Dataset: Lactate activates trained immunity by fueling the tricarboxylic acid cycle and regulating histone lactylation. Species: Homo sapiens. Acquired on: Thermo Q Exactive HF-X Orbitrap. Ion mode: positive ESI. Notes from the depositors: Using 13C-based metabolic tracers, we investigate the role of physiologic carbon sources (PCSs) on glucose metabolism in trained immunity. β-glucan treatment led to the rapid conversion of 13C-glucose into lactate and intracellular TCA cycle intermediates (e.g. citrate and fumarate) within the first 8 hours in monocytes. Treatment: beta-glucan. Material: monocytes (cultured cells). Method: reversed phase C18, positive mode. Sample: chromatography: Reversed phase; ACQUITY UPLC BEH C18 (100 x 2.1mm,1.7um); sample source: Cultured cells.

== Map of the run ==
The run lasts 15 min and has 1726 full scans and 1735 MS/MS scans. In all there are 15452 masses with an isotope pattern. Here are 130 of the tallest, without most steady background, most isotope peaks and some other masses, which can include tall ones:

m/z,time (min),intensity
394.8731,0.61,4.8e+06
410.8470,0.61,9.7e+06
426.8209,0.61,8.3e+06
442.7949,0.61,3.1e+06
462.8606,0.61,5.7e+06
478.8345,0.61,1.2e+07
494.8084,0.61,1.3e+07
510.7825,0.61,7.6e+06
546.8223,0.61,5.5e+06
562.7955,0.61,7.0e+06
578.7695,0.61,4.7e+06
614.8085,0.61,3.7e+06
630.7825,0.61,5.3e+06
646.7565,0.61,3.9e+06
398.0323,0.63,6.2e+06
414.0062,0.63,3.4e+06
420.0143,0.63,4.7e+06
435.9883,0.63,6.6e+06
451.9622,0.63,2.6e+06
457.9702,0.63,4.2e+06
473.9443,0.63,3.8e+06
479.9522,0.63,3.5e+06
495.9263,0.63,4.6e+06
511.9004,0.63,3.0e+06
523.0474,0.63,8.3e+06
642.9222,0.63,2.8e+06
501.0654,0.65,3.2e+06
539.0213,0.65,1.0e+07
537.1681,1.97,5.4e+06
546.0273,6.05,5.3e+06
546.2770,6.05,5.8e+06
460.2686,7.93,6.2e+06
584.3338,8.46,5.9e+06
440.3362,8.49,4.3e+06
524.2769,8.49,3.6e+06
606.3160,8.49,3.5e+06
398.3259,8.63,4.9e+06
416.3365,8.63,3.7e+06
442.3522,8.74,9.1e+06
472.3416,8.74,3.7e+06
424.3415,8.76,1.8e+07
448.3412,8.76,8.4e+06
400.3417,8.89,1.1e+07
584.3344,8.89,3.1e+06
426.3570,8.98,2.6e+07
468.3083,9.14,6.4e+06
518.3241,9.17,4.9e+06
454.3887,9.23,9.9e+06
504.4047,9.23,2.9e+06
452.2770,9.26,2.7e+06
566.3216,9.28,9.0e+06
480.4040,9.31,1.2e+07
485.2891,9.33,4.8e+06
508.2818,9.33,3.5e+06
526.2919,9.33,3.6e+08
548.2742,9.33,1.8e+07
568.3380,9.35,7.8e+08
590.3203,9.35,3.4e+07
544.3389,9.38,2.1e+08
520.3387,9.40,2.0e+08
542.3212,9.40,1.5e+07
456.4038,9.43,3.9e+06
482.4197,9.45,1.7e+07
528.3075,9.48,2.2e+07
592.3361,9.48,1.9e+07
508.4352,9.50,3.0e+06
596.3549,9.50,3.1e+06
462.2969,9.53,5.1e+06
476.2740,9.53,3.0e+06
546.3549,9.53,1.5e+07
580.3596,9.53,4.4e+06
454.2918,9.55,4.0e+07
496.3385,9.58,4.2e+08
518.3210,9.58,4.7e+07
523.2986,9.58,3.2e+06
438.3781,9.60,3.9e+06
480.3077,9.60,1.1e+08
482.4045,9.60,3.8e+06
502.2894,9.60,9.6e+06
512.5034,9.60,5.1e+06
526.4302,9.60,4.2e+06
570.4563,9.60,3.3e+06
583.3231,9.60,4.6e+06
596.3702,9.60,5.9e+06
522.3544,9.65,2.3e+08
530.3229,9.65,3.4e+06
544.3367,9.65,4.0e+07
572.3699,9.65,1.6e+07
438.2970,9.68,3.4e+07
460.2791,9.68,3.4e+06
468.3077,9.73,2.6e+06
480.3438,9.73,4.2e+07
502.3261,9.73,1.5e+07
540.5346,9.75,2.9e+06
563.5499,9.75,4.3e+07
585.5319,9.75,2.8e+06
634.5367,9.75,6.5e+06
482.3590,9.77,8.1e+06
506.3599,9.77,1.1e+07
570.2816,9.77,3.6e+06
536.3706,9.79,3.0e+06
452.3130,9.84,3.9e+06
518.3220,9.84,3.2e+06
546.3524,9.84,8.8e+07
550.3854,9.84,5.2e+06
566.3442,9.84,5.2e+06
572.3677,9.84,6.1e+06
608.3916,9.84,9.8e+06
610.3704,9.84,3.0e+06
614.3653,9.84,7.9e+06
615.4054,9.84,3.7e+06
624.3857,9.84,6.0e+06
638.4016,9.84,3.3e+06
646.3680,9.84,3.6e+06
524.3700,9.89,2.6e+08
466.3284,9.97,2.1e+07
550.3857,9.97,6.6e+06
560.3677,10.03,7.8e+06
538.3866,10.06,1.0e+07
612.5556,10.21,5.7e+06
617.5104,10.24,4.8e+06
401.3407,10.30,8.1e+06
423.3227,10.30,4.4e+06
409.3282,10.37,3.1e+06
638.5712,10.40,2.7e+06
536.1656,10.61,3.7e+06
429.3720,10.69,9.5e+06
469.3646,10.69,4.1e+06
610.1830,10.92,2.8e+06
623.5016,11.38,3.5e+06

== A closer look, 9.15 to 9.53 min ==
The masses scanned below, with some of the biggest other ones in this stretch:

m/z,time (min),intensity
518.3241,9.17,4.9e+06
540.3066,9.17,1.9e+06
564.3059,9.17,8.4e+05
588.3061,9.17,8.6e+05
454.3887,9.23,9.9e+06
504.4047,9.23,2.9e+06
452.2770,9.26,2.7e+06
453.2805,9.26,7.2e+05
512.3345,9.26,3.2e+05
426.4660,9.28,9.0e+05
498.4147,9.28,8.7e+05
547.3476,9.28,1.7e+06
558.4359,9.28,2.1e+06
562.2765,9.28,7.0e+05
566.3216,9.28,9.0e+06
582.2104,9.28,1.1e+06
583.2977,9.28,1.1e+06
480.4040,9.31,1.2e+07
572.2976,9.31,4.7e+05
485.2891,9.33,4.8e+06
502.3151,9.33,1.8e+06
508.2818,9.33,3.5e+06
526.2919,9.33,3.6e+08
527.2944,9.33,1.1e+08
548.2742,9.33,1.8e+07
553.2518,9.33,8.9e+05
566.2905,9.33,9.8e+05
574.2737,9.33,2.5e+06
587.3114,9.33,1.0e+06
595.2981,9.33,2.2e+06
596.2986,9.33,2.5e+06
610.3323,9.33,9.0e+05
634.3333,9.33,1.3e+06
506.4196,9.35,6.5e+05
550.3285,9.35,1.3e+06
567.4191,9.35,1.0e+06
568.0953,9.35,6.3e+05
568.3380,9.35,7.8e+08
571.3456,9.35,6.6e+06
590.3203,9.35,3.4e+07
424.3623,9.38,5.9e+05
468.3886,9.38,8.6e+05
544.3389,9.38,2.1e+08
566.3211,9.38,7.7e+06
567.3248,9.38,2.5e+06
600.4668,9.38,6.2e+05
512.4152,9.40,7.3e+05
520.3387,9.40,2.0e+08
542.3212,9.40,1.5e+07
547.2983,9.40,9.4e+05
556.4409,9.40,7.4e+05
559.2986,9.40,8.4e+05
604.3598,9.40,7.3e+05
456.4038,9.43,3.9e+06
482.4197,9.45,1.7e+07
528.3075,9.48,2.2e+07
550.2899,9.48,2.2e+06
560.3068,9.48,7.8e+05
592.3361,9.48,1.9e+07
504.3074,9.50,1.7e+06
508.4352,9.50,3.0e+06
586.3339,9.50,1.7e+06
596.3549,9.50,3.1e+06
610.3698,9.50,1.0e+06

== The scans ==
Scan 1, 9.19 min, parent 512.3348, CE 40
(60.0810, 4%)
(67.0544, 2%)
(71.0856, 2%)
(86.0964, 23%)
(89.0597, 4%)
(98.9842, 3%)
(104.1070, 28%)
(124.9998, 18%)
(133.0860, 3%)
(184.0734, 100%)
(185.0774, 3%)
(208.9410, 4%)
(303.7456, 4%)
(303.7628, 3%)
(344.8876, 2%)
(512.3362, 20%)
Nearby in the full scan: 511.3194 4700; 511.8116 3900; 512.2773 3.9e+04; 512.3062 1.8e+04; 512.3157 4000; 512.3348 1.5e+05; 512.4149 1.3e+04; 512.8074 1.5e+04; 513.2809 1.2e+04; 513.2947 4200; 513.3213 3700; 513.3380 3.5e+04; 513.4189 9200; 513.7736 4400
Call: A weak lead: LPC 16:0;O, C24H50NO8P, [M+H]+. (p = 0.96).
Annotated peaks:
- 512.3362 = C24H51NO8P+ precursor
- 124.9998 = C2H6O4P+
- 104.1070 = C5H14NO+
- 86.0964 = C5H12N+
- 60.0810 = C3H10N+

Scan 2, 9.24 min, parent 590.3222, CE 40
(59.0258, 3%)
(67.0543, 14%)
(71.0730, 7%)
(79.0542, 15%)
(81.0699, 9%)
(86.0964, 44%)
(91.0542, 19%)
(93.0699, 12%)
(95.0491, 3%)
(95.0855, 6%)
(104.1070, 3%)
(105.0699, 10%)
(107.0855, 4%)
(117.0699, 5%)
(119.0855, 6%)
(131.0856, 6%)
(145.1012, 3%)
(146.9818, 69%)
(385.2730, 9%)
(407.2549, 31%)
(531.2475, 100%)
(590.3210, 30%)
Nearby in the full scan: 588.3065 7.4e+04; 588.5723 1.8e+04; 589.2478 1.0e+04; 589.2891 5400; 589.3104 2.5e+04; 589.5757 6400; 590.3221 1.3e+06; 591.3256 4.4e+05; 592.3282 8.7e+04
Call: A weak lead: LPC 22:6, C30H50NO7P, [M+Na]+. (p = 0.60).
Annotated peaks:
- 590.3210 = C30H50NNaO7P+ precursor
- 531.2475 = C27H41NaO7P+
- 385.2730 = C25H37O3+
- 146.9818 = C2H5NaO4P+
- 131.0856 = C10H11+
- 119.0855 = C9H11+
- 117.0699 = C9H9+
- 107.0855 = C8H11+
- 105.0699 = C8H9+
- 95.0855 = C7H11+
- 93.0699 = C7H9+
- 91.0542 = C7H7+
- 86.0964 = C5H12N+
- 81.0699 = C6H9+
- 79.0542 = C6H7+
- 67.0543 = C5H7+

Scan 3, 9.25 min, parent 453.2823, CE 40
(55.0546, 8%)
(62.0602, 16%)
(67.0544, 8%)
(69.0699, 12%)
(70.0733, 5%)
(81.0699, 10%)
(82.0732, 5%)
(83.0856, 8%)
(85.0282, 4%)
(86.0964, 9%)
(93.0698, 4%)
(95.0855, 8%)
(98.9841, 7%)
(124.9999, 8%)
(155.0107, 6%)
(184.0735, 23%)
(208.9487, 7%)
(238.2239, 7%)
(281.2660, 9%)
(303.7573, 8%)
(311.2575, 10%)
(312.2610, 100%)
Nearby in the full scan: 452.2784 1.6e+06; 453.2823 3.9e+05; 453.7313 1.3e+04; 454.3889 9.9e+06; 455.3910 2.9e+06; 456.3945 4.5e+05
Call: Tentative composition C21H43NO7P+. What was isolated is the M+1 isotope of that ion.

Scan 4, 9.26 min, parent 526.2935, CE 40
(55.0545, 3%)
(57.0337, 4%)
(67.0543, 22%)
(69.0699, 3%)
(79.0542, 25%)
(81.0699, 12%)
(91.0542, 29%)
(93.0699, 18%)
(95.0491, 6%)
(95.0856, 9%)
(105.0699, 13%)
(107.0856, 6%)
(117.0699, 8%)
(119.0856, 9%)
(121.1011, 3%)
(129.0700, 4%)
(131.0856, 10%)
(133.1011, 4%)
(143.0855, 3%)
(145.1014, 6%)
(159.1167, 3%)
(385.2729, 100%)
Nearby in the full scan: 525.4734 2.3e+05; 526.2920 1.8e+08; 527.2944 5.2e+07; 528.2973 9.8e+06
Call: Fragments are those of a lysophosphatidylethanolamine. Mass fits LPE 22:6, C27H44NO7P, as [M+H]+. Double-bond position and branching are not determined.
Annotated peaks:
- 385.2729 = C25H37O3+
- 145.1014 = C11H13+
- 131.0856 = C10H11+
- 129.0700 = C10H9+
- 119.0856 = C9H11+
- 117.0699 = C9H9+
- 107.0856 = C8H11+
- 105.0699 = C8H9+
- 95.0856 = C7H11+
- 95.0491 = C6H7O+
- 93.0699 = C7H9+
- 91.0542 = C7H7+
- 81.0699 = C6H9+
- 79.0542 = C6H7+
- 67.0543 = C5H7+

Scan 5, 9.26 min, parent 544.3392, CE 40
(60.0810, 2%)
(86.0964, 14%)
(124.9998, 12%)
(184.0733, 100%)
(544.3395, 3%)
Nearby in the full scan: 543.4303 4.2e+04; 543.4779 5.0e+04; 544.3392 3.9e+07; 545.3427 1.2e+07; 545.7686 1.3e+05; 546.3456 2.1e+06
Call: A weak lead: LPC 20:4, C28H50NO7P, [M+H]+. (p = 0.53).
Annotated peaks:
- 544.3395 = C28H51NO7P+ precursor
- 124.9998 = C2H6O4P+
- 86.0964 = C5H12N+

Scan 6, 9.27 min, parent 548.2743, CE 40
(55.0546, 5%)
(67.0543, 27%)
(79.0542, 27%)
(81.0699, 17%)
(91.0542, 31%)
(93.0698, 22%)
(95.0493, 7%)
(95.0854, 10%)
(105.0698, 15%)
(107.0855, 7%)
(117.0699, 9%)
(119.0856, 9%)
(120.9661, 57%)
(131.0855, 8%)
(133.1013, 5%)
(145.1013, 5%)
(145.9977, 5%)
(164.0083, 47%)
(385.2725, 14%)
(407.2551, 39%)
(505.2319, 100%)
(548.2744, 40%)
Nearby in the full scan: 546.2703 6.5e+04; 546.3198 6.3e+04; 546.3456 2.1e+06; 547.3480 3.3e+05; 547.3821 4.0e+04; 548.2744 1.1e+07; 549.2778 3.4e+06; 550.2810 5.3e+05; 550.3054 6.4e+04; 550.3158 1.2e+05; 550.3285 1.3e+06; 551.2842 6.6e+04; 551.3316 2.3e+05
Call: Elutes with scan 4, and together they fit one molecule, C27H44NO7P, as [M+H]+ there and [M+Na]+ here. A weak lead: LPE 22:6, C27H44NO7P, [M+Na]+. (p = 0.60).
Annotated peaks:
- 548.2744 = C27H44NNaO7P+ precursor
- 505.2319 = C25H39NaO7P+
- 407.2551 = C25H36NaO3+
- 164.0083 = C2H8NNaO4P+
- 145.9977 = C2H6NNaO3P+
- 145.1013 = C11H13+
- 133.1013 = C10H13+
- 131.0855 = C10H11+
- 119.0856 = C9H11+
- 117.0699 = C9H9+
- 107.0855 = C8H11+
- 105.0698 = C8H9+
- 95.0854 = C7H11+
- 95.0493 = C6H7O+
- 93.0698 = C7H9+
- 91.0542 = C7H7+
- 81.0699 = C6H9+
- 79.0542 = C6H7+
- 67.0543 = C5H7+
- 55.0546 = C4H7+

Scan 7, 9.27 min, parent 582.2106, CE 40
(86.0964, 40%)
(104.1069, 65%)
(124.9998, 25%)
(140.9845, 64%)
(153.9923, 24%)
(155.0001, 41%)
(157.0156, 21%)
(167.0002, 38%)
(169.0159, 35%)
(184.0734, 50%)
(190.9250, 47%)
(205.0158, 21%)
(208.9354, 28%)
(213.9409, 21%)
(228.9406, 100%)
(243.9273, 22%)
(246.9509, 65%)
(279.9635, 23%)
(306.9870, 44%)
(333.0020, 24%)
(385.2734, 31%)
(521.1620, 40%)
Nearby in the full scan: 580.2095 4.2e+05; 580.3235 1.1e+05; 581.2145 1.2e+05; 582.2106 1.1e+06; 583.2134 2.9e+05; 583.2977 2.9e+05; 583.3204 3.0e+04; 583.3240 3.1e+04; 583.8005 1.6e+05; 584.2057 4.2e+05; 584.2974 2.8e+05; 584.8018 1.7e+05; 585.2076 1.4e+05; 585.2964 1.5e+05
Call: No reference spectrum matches. No confident formula. By mass alone: 104.1069 C5H14NO+, 86.0964 C5H12N+. Possible markers: 104.1069 (choline).

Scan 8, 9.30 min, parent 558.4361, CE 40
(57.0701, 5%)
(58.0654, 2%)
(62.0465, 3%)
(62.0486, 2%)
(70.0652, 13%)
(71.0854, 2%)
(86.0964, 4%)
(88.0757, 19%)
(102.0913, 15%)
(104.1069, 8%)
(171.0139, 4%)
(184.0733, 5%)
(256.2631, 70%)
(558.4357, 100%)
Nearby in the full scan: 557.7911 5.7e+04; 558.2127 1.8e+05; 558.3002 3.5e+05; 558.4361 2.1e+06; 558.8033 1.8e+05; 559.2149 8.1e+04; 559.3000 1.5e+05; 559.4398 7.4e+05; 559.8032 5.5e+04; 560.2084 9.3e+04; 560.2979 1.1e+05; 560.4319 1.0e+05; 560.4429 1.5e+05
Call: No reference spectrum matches. Candidate ion formulas, none certain: C31H60NO7+ 0.80. Under C31H60NO7+: fragment formulas: 256.2631 C16H34NO+, 104.1069 C5H14NO+, 102.0913 C5H12NO+, 88.0757 C4H10NO+, 86.0964 C5H12N+, 70.0652 C4H8N+, 57.0701 C4H9+.

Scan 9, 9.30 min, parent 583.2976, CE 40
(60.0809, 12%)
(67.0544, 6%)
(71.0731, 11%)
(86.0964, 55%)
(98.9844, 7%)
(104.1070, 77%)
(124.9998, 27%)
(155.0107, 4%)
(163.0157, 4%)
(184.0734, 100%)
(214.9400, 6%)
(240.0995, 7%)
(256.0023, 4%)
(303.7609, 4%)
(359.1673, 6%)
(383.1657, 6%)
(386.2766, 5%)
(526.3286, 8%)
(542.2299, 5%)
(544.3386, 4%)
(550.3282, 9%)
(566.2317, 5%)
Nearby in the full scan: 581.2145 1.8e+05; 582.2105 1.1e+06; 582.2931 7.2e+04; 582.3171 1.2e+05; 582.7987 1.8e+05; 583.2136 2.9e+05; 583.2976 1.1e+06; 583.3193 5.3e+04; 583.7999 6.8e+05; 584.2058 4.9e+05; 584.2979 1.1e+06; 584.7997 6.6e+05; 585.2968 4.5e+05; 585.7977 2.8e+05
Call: Likely multiply charged ion. Another ion of the same compound would help confirm this. (p = 0.90) The spectrum may be mixed.

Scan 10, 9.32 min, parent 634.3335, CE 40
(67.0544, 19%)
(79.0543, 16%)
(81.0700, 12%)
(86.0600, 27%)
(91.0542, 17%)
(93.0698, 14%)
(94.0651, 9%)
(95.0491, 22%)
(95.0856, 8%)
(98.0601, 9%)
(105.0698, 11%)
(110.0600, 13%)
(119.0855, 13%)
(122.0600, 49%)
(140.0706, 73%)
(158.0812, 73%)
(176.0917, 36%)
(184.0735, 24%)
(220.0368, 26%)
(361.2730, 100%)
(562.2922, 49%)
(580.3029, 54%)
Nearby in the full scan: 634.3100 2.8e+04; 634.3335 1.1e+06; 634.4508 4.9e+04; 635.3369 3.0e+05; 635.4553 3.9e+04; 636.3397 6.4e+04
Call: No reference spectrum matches. Candidate ion formulas, none certain: C30H53NO11P+ 0.45. Losses from the precursor: 3 H2O to 580.3029. By mass alone: 158.0812 C7H12NO3+, 140.0706 C7H10NO2+, 122.0600 C7H8NO+, 119.0855 C9H11+, 110.0600 C6H8NO+, 105.0698 C8H9+, 98.0601 C5H8NO+, 95.0856 C7H11+, 95.0491 C6H7O+, 94.0651 C6H8N+, 93.0698 C7H9+, 91.0542 C7H7+, 86.0600 C4H8NO+, 81.0700 C6H9+, 79.0543 C6H7+, 67.0544 C5H7+. Possible markers: 91.0542 (benzyl or tropylium).

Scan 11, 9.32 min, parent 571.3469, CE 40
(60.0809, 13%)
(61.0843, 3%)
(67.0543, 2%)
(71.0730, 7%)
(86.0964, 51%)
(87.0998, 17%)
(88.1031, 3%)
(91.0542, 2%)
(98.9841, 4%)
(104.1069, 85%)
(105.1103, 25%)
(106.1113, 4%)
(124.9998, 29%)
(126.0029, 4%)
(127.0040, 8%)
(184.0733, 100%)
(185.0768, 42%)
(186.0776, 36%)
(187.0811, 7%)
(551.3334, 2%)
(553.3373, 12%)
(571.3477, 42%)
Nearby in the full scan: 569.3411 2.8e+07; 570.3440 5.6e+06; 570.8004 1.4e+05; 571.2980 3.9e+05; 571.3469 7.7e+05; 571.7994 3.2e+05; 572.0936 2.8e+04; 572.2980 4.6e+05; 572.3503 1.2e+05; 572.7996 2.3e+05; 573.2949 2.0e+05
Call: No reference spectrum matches. No confident formula. By mass alone: 104.1069 C5H14NO+, 86.0964 C5H12N+, 60.0809 C3H10N+. Possible markers: 104.1069 (choline). The spectrum may be mixed.

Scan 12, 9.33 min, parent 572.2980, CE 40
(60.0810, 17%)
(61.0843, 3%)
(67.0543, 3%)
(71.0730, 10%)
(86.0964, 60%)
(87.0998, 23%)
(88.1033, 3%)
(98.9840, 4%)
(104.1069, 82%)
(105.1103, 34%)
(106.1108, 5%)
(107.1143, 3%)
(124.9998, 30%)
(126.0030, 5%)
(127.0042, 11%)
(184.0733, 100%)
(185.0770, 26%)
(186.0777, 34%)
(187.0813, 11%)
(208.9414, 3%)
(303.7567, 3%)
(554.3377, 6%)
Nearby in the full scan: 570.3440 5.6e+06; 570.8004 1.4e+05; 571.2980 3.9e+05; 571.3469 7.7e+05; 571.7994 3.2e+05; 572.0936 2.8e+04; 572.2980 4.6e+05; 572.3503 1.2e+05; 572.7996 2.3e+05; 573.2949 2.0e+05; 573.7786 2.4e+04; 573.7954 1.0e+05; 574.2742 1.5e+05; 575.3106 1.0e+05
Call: A weak lead: LPS 22:5, C28H46NO9P, [M+H]+. This spectrum alone may not be enough to confirm it. (p = 0.56) The spectrum may be mixed.
Annotated peaks:
- 124.9998 = C2H6O4P+
- 104.1069 = C5H14NO+
- 98.9840 = H4O4P+
- 86.0964 = C5H12N+
- 60.0810 = C3H10N+

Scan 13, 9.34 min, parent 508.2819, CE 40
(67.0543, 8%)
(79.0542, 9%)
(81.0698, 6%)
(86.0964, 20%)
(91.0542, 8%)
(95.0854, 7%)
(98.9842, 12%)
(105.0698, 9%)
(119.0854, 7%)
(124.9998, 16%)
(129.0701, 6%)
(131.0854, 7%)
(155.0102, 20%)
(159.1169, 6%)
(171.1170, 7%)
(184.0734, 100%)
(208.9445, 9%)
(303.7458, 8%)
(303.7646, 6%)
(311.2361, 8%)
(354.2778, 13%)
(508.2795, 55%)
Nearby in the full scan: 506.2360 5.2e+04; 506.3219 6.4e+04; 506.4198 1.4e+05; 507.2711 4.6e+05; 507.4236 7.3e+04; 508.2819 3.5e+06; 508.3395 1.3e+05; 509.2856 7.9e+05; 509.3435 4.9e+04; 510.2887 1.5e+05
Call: Likely the lipid LPE 22:6 (C27H44NO7P, [M+H-H2O]+). Another ion of the same compound would help confirm this. (p = 0.77).
Annotated peaks:
- 508.2795 = C27H43NO6P+ precursor
- 311.2361 = C22H31O+
- 171.1170 = C13H15+
- 159.1169 = C12H15+
- 155.0102 = C3H8O5P+
- 131.0854 = C10H11+
- 129.0701 = C10H9+
- 124.9998 = C2H6O4P+
- 119.0854 = C9H11+
- 105.0698 = C8H9+
- 98.9842 = H4O4P+
- 95.0854 = C7H11+
- 91.0542 = C7H7+
- 86.0964 = C5H12N+
- 81.0698 = C6H9+
- 79.0542 = C6H7+
- 67.0543 = C5H7+

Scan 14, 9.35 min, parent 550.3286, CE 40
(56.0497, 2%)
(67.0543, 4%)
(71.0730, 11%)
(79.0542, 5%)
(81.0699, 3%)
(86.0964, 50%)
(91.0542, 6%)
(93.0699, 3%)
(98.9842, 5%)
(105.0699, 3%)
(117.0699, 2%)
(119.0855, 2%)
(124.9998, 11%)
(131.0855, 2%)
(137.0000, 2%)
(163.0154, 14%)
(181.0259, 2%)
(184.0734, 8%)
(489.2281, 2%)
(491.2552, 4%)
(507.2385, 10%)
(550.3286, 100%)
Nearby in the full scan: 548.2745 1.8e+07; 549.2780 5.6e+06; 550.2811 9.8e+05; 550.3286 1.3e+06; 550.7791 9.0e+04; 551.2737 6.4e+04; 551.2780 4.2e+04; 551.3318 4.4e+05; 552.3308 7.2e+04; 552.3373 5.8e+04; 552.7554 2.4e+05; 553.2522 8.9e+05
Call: Tentative composition C30H49NO6P+. (p = 0.64).
Annotated peaks:
- 550.3286 = C30H49NO6P+ precursor
- 491.2552 = C27H40O6P+
- 163.0154 = C5H8O4P+
- 137.0000 = C3H6O4P+
- 124.9998 = C2H6O4P+
- 117.0699 = C9H9+
- 105.0699 = C8H9+
- 98.9842 = H4O4P+
- 93.0699 = C7H9+
- 91.0542 = C7H7+
- 86.0964 = C5H12N+
- 81.0699 = C6H9+
- 79.0542 = C6H7+
- 67.0543 = C5H7+
- 56.0497 = C3H6N+
Possible structures for C30H49NO6P [M]+ (probability):
- CCC=CCC=CCC=CCC=CCC=CCC=CCCC(=O)OCC1COP(=O)(OCC[N+](C)(C)C)O1 (in silico) (9%)
- not listed (91%)

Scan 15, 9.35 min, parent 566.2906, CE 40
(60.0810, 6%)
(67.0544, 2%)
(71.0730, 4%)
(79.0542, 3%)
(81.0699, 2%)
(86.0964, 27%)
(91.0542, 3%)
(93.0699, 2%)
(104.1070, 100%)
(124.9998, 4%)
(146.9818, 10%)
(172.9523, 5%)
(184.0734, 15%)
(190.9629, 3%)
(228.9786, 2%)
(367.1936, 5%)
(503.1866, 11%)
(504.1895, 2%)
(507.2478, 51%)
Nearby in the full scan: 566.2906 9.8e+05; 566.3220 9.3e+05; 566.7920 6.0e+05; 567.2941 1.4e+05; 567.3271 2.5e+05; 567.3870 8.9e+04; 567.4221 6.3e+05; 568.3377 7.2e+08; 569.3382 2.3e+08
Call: Likely multiply charged ion. Another ion of the same compound would help confirm this. (p = 0.90) The spectrum may be mixed.

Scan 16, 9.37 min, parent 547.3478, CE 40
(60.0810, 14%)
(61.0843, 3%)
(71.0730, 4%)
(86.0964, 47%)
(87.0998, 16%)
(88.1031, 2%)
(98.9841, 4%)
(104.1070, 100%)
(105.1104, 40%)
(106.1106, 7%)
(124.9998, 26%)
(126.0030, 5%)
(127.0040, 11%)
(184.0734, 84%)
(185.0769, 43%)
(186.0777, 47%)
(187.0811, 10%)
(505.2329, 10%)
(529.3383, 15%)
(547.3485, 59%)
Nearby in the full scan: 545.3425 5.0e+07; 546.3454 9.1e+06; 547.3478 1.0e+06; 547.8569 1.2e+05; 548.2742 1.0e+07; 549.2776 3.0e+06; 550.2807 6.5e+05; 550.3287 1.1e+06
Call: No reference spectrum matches. No confident formula. Losses from the precursor: H2O to 529.3383. By mass alone: 104.1070 C5H14NO+, 86.0964 C5H12N+, 60.0810 C3H10N+. Possible markers: 104.1070 (choline).

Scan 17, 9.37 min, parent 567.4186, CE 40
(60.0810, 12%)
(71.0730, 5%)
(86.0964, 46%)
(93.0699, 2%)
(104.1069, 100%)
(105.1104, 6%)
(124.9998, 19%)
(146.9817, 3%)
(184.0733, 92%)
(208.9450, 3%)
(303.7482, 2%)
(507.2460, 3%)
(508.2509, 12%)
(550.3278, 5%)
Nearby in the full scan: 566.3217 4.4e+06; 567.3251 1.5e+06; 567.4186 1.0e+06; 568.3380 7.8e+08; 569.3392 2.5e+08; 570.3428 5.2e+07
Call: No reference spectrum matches. No confident formula. By mass alone: 104.1069 C5H14NO+, 86.0964 C5H12N+, 60.0810 C3H10N+. Possible markers: 104.1069 (choline). The spectrum may be mixed.

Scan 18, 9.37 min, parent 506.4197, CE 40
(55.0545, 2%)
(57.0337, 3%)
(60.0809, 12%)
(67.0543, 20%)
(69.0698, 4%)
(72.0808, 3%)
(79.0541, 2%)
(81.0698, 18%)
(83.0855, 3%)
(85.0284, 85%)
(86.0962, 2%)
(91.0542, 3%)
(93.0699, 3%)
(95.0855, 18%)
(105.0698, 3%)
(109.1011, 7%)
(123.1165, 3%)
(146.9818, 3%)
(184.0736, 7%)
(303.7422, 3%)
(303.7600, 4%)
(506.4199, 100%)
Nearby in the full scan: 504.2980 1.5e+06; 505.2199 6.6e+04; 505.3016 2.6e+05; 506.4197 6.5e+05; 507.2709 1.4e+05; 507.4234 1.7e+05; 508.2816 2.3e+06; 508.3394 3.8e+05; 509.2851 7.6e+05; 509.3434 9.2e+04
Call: A weak lead: CAR 24:3, C31H56NO4, [M]+. (p = 0.57).
Annotated peaks:
- 506.4199 = C31H56NO4+ precursor
- 109.1011 = C8H13+
- 95.0855 = C7H11+
- 93.0699 = C7H9+
- 85.0284 = C4H5O2+
- 81.0698 = C6H9+
- 69.0698 = C5H9+
- 67.0543 = C5H7+
- 60.0809 = C3H10N+

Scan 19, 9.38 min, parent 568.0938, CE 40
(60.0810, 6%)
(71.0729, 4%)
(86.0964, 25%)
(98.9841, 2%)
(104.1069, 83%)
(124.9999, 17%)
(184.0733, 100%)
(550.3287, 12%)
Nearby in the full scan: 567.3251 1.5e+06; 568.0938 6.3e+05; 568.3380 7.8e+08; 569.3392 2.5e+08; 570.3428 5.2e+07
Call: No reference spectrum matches. Candidate ion formulas, none certain: C15H28N3O16P2+ 0.45. By mass alone: 104.1069 C5H14NO+, 86.0964 C5H12N+, 60.0810 C3H10N+. Possible markers: 104.1069 (choline). The spectrum may be mixed.

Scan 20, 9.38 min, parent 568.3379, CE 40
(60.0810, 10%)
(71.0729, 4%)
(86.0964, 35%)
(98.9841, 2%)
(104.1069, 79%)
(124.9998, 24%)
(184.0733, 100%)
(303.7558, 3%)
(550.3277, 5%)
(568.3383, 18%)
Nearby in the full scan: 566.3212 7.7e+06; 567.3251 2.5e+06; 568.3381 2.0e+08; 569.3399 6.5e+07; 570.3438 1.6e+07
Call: Appears at about the same time as scan 2, and together they fit one molecule, C30H50NO7P, as [M+Na]+ there and [M+H]+ here. [M+H]+ of LPC 22:6, C30H50NO7P (rule-based lipid annotation).
Annotated peaks:
- 568.3383 = C30H51NO7P+ precursor
- 550.3277 = C30H49NO6P+
- 124.9998 = C2H6O4P+
- 104.1069 = C5H14NO+
- 86.0964 = C5H12N+
- 60.0810 = C3H10N+

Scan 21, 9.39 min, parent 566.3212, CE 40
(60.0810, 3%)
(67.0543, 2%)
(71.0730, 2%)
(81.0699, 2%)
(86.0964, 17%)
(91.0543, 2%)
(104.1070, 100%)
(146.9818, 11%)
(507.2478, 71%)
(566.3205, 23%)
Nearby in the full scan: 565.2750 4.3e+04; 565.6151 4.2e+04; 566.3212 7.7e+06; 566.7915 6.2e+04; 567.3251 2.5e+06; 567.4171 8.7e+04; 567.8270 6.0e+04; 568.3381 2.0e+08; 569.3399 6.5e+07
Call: Comes out with scan 5, and the two masses fit one molecule, C28H50NO7P, as [M+H]+ there and [M+Na]+ here. A weak lead: LPC 20:4, C28H50NO7P, [M+Na]+. (p = 0.55).
Annotated peaks:
- 566.3205 = C28H50NNaO7P+ precursor
- 507.2478 = C25H41NaO7P+
- 146.9818 = C2H5NaO4P+
- 104.1070 = C5H14NO+
- 86.0964 = C5H12N+

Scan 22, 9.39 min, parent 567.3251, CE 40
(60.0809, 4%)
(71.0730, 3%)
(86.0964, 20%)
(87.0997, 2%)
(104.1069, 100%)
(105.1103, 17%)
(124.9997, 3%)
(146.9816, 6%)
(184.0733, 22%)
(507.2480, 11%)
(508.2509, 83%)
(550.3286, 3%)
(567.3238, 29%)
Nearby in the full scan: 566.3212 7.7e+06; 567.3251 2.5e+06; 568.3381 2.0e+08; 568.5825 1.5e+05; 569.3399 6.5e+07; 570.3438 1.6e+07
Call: A weak lead: LPC 20:4, C28H50NO7P, [M+Na]+. What was isolated is the M+1 isotope of that ion. (p = 0.51)

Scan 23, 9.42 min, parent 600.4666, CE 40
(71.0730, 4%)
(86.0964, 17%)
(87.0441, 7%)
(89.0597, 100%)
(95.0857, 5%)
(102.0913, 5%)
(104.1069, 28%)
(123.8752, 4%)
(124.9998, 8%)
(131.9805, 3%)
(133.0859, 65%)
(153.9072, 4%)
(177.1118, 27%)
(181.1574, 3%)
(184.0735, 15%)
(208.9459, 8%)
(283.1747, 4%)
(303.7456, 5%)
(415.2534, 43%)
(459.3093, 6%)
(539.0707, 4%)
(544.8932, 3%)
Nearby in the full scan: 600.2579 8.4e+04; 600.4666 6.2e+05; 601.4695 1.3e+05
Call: The ion is C30H66NO10+. (p = 0.99).
Annotated peaks:
- 415.2534 = C18H39O10+
- 283.1747 = C12H27O7+
- 177.1118 = C8H17O4+
- 133.0859 = C6H13O3+
- 95.0857 = C7H11+
- 89.0597 = C4H9O2+
- 87.0441 = C4H7O2+

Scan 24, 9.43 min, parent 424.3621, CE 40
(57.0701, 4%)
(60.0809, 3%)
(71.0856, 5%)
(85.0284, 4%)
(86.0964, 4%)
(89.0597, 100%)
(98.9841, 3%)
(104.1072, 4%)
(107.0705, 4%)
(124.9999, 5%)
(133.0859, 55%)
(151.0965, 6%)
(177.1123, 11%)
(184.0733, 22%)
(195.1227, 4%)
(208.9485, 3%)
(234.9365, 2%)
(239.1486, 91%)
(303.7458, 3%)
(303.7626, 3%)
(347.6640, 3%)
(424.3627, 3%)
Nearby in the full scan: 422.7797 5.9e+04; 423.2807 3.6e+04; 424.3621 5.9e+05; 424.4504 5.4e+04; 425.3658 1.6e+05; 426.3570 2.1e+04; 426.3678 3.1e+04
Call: Likely Laureth-5, CCCCCCCCCCCCOCCOCCOCCOCCOCCO or a close isomer (C22H46O6, [M+NH4]+). (p = 0.75). Class: Organooxygen compounds.
Annotated peaks:
- 424.3627 = C22H50NO6+ precursor
- 239.1486 = C10H23O6+
- 151.0965 = C6H15O4+
- 85.0284 = C4H5O2+
- 71.0856 = C5H11+
Possible structures for C22H46O6 [M+NH4]+ (probability):
- Laureth-5, CCCCCCCCCCCCOCCOCCOCCOCCOCCO (47%)
- CCCCCCCCCCC(C)OCCOCCOCCOCCOCCO (17%)
- CCCCCCCCCC(CC)OCCOCCOCCOCCOCCO (9%)
- CCCCCCCC(CCCC)OCCOCCOCCOCCOCCO (4%)
- not listed (23%)

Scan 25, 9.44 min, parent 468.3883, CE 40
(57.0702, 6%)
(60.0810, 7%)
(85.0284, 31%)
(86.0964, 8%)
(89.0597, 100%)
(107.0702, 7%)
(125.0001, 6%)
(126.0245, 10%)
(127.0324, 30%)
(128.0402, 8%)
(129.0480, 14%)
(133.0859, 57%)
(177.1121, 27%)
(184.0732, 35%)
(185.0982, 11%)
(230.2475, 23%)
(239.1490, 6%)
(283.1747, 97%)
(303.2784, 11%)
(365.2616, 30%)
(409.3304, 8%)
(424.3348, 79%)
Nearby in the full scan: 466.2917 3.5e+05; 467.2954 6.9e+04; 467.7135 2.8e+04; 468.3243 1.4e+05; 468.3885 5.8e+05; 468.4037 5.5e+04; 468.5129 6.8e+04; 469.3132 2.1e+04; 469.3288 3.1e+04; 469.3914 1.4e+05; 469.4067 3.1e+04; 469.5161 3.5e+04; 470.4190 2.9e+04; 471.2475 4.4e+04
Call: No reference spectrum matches. No confident formula. By mass alone: 133.0859 C6H13O3+, 107.0702 C4H11O3+, 89.0597 C4H9O2+, 86.0964 C5H12N+, 85.0284 C4H5O2+, 60.0810 C3H10N+, 57.0702 C4H9+. Possible markers: 133.0859 (polyethylene glycol unit), 89.0597 (polyethylene glycol unit), 85.0284 (the acylcarnitine marker).

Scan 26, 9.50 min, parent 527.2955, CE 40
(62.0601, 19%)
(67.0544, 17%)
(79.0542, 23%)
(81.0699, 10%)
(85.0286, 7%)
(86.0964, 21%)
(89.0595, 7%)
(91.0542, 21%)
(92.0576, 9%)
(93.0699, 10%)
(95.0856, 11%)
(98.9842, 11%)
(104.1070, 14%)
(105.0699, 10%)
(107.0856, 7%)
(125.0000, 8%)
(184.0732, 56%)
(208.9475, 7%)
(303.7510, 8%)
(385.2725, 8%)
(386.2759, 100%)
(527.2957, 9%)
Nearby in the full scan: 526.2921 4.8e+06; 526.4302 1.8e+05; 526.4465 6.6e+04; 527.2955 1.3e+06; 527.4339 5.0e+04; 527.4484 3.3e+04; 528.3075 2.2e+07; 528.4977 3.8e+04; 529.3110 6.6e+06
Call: The ion is C27H45NO7P+. What was isolated is the M+1 isotope of that ion. (p = 0.98)

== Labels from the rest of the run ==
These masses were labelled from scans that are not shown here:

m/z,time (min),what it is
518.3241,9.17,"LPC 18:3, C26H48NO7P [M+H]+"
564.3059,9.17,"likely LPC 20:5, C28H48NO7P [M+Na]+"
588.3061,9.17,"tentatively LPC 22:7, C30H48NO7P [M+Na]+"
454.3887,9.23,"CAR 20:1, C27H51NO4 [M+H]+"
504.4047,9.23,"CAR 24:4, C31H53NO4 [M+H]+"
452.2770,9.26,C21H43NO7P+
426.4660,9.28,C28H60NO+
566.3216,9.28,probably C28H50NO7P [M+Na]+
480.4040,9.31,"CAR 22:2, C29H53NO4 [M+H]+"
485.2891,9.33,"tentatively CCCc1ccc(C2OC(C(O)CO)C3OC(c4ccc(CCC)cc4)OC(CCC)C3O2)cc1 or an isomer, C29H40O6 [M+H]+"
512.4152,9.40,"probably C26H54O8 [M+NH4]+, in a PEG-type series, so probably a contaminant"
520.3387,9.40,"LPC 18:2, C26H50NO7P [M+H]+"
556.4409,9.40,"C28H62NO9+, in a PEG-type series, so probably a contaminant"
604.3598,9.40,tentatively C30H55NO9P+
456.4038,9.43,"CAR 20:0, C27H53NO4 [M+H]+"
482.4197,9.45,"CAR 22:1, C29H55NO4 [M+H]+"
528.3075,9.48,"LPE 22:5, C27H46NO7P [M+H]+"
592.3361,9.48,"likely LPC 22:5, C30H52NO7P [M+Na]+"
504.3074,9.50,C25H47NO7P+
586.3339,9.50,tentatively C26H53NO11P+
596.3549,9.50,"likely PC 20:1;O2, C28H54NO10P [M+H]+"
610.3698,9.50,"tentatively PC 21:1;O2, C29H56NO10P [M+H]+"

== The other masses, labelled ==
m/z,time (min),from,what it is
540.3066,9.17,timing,probably [M+Na]+ of the molecule that gives 518.3241 (LPC 18:3)
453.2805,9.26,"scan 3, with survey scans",probably an isotope peak of 452.2770
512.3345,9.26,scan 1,"tentatively LPC 16:0;O, C24H50NO8P [M+H]+"
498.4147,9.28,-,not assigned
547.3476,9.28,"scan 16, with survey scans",probably an isotope peak of 544.3389
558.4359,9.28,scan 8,not assigned
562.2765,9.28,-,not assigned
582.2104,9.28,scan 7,not assigned
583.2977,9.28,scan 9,probably a multiply charged ion
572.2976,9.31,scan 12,"tentatively LPS 22:5, C28H46NO9P [M+H]+ (the spectrum may be mixed)"
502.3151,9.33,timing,probably [M+NH4]+ of the molecule that gives 485.2891 (C29H40O6)
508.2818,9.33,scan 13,"likely LPE 22:6, C27H44NO7P [M+H-H2O]+"
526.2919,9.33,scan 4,"LPE 22:6, C27H44NO7P [M+H]+"
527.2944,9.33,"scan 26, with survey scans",probably an isotope peak of 526.2919
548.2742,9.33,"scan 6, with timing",probably [M+Na]+ of the molecule that gives 526.2919 (LPE 22:6)
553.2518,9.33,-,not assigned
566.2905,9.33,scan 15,probably a multiply charged ion
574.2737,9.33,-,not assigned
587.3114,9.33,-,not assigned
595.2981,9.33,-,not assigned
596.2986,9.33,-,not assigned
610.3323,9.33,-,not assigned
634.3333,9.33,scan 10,not assigned
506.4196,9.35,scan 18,"tentatively CAR 24:3, C31H56NO4 [M]+"
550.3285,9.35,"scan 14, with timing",probably [M+H-H2O]+ of the molecule that gives 568.3380 (LPC 22:6)
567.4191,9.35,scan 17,not assigned
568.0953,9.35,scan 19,not assigned
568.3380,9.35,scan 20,"LPC 22:6, C30H50NO7P [M+H]+"
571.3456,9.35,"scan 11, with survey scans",probably an isotope peak of 568.3380
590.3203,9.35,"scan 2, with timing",probably [M+Na]+ of the molecule that gives 568.3380 (LPC 22:6)
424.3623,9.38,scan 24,"likely Laureth-5 or an isomer, C22H46O6 [M+NH4]+, usually a lab contaminant"
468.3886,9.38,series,"likely an ethoxylated polymer, in a series 44.026 Da apart in neutral mass"
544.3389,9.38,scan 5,"tentatively LPC 20:4, C28H50NO7P [M+H]+"
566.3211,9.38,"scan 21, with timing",probably [M+Na]+ of the molecule that gives 544.3389 (tentatively LPC 20:4)
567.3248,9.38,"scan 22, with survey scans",probably an isotope peak of 566.3211
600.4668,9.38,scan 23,"C30H66NO10+, in a PEG-type series, so probably a contaminant"
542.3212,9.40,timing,probably [M+Na]+ of the molecule that gives 520.3387 (LPC 18:2)
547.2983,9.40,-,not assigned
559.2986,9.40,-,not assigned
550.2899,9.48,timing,probably [M+Na]+ of the molecule that gives 528.3075 (LPE 22:5)
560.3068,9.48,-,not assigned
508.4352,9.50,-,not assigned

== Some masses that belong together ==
- At 9.17 min, 2 masses probably come from one molecule, LPC 18:3 (C26H48NO7P): 518.3241 [M+H]+ and 540.3066 [M+Na]+.
- At 9.33 min, 2 masses probably come from one molecule, LPE 22:6 (C27H44NO7P): 526.2919 [M+H]+ and 548.2742 [M+Na]+.
- At 9.33 min, 2 masses probably come from one molecule, tentatively CCCc1ccc(C2OC(C(O)CO)C3OC(c4ccc(CCC)cc4)OC(CCC)C3O2)cc1 or an isomer (C29H40O6): 485.2891 [M+H]+ and 502.3151 [M+NH4]+.
- At 9.35 min, 3 masses probably come from one molecule, LPC 22:6 (C30H50NO7P): 568.3380 [M+H]+, 590.3203 [M+Na]+ and 550.3285 [M+H-H2O]+.
- At 9.38 min, 2 masses probably come from one molecule, tentatively LPC 20:4 (C28H50NO7P): 544.3389 [M+H]+ and 566.3211 [M+Na]+.
- At 9.40 min, 2 masses probably come from one molecule, LPC 18:2 (C26H50NO7P): 520.3387 [M+H]+ and 542.3212 [M+Na]+.
- At 9.48 min, 2 masses probably come from one molecule, LPE 22:5 (C27H46NO7P): 528.3075 [M+H]+ and 550.2899 [M+Na]+.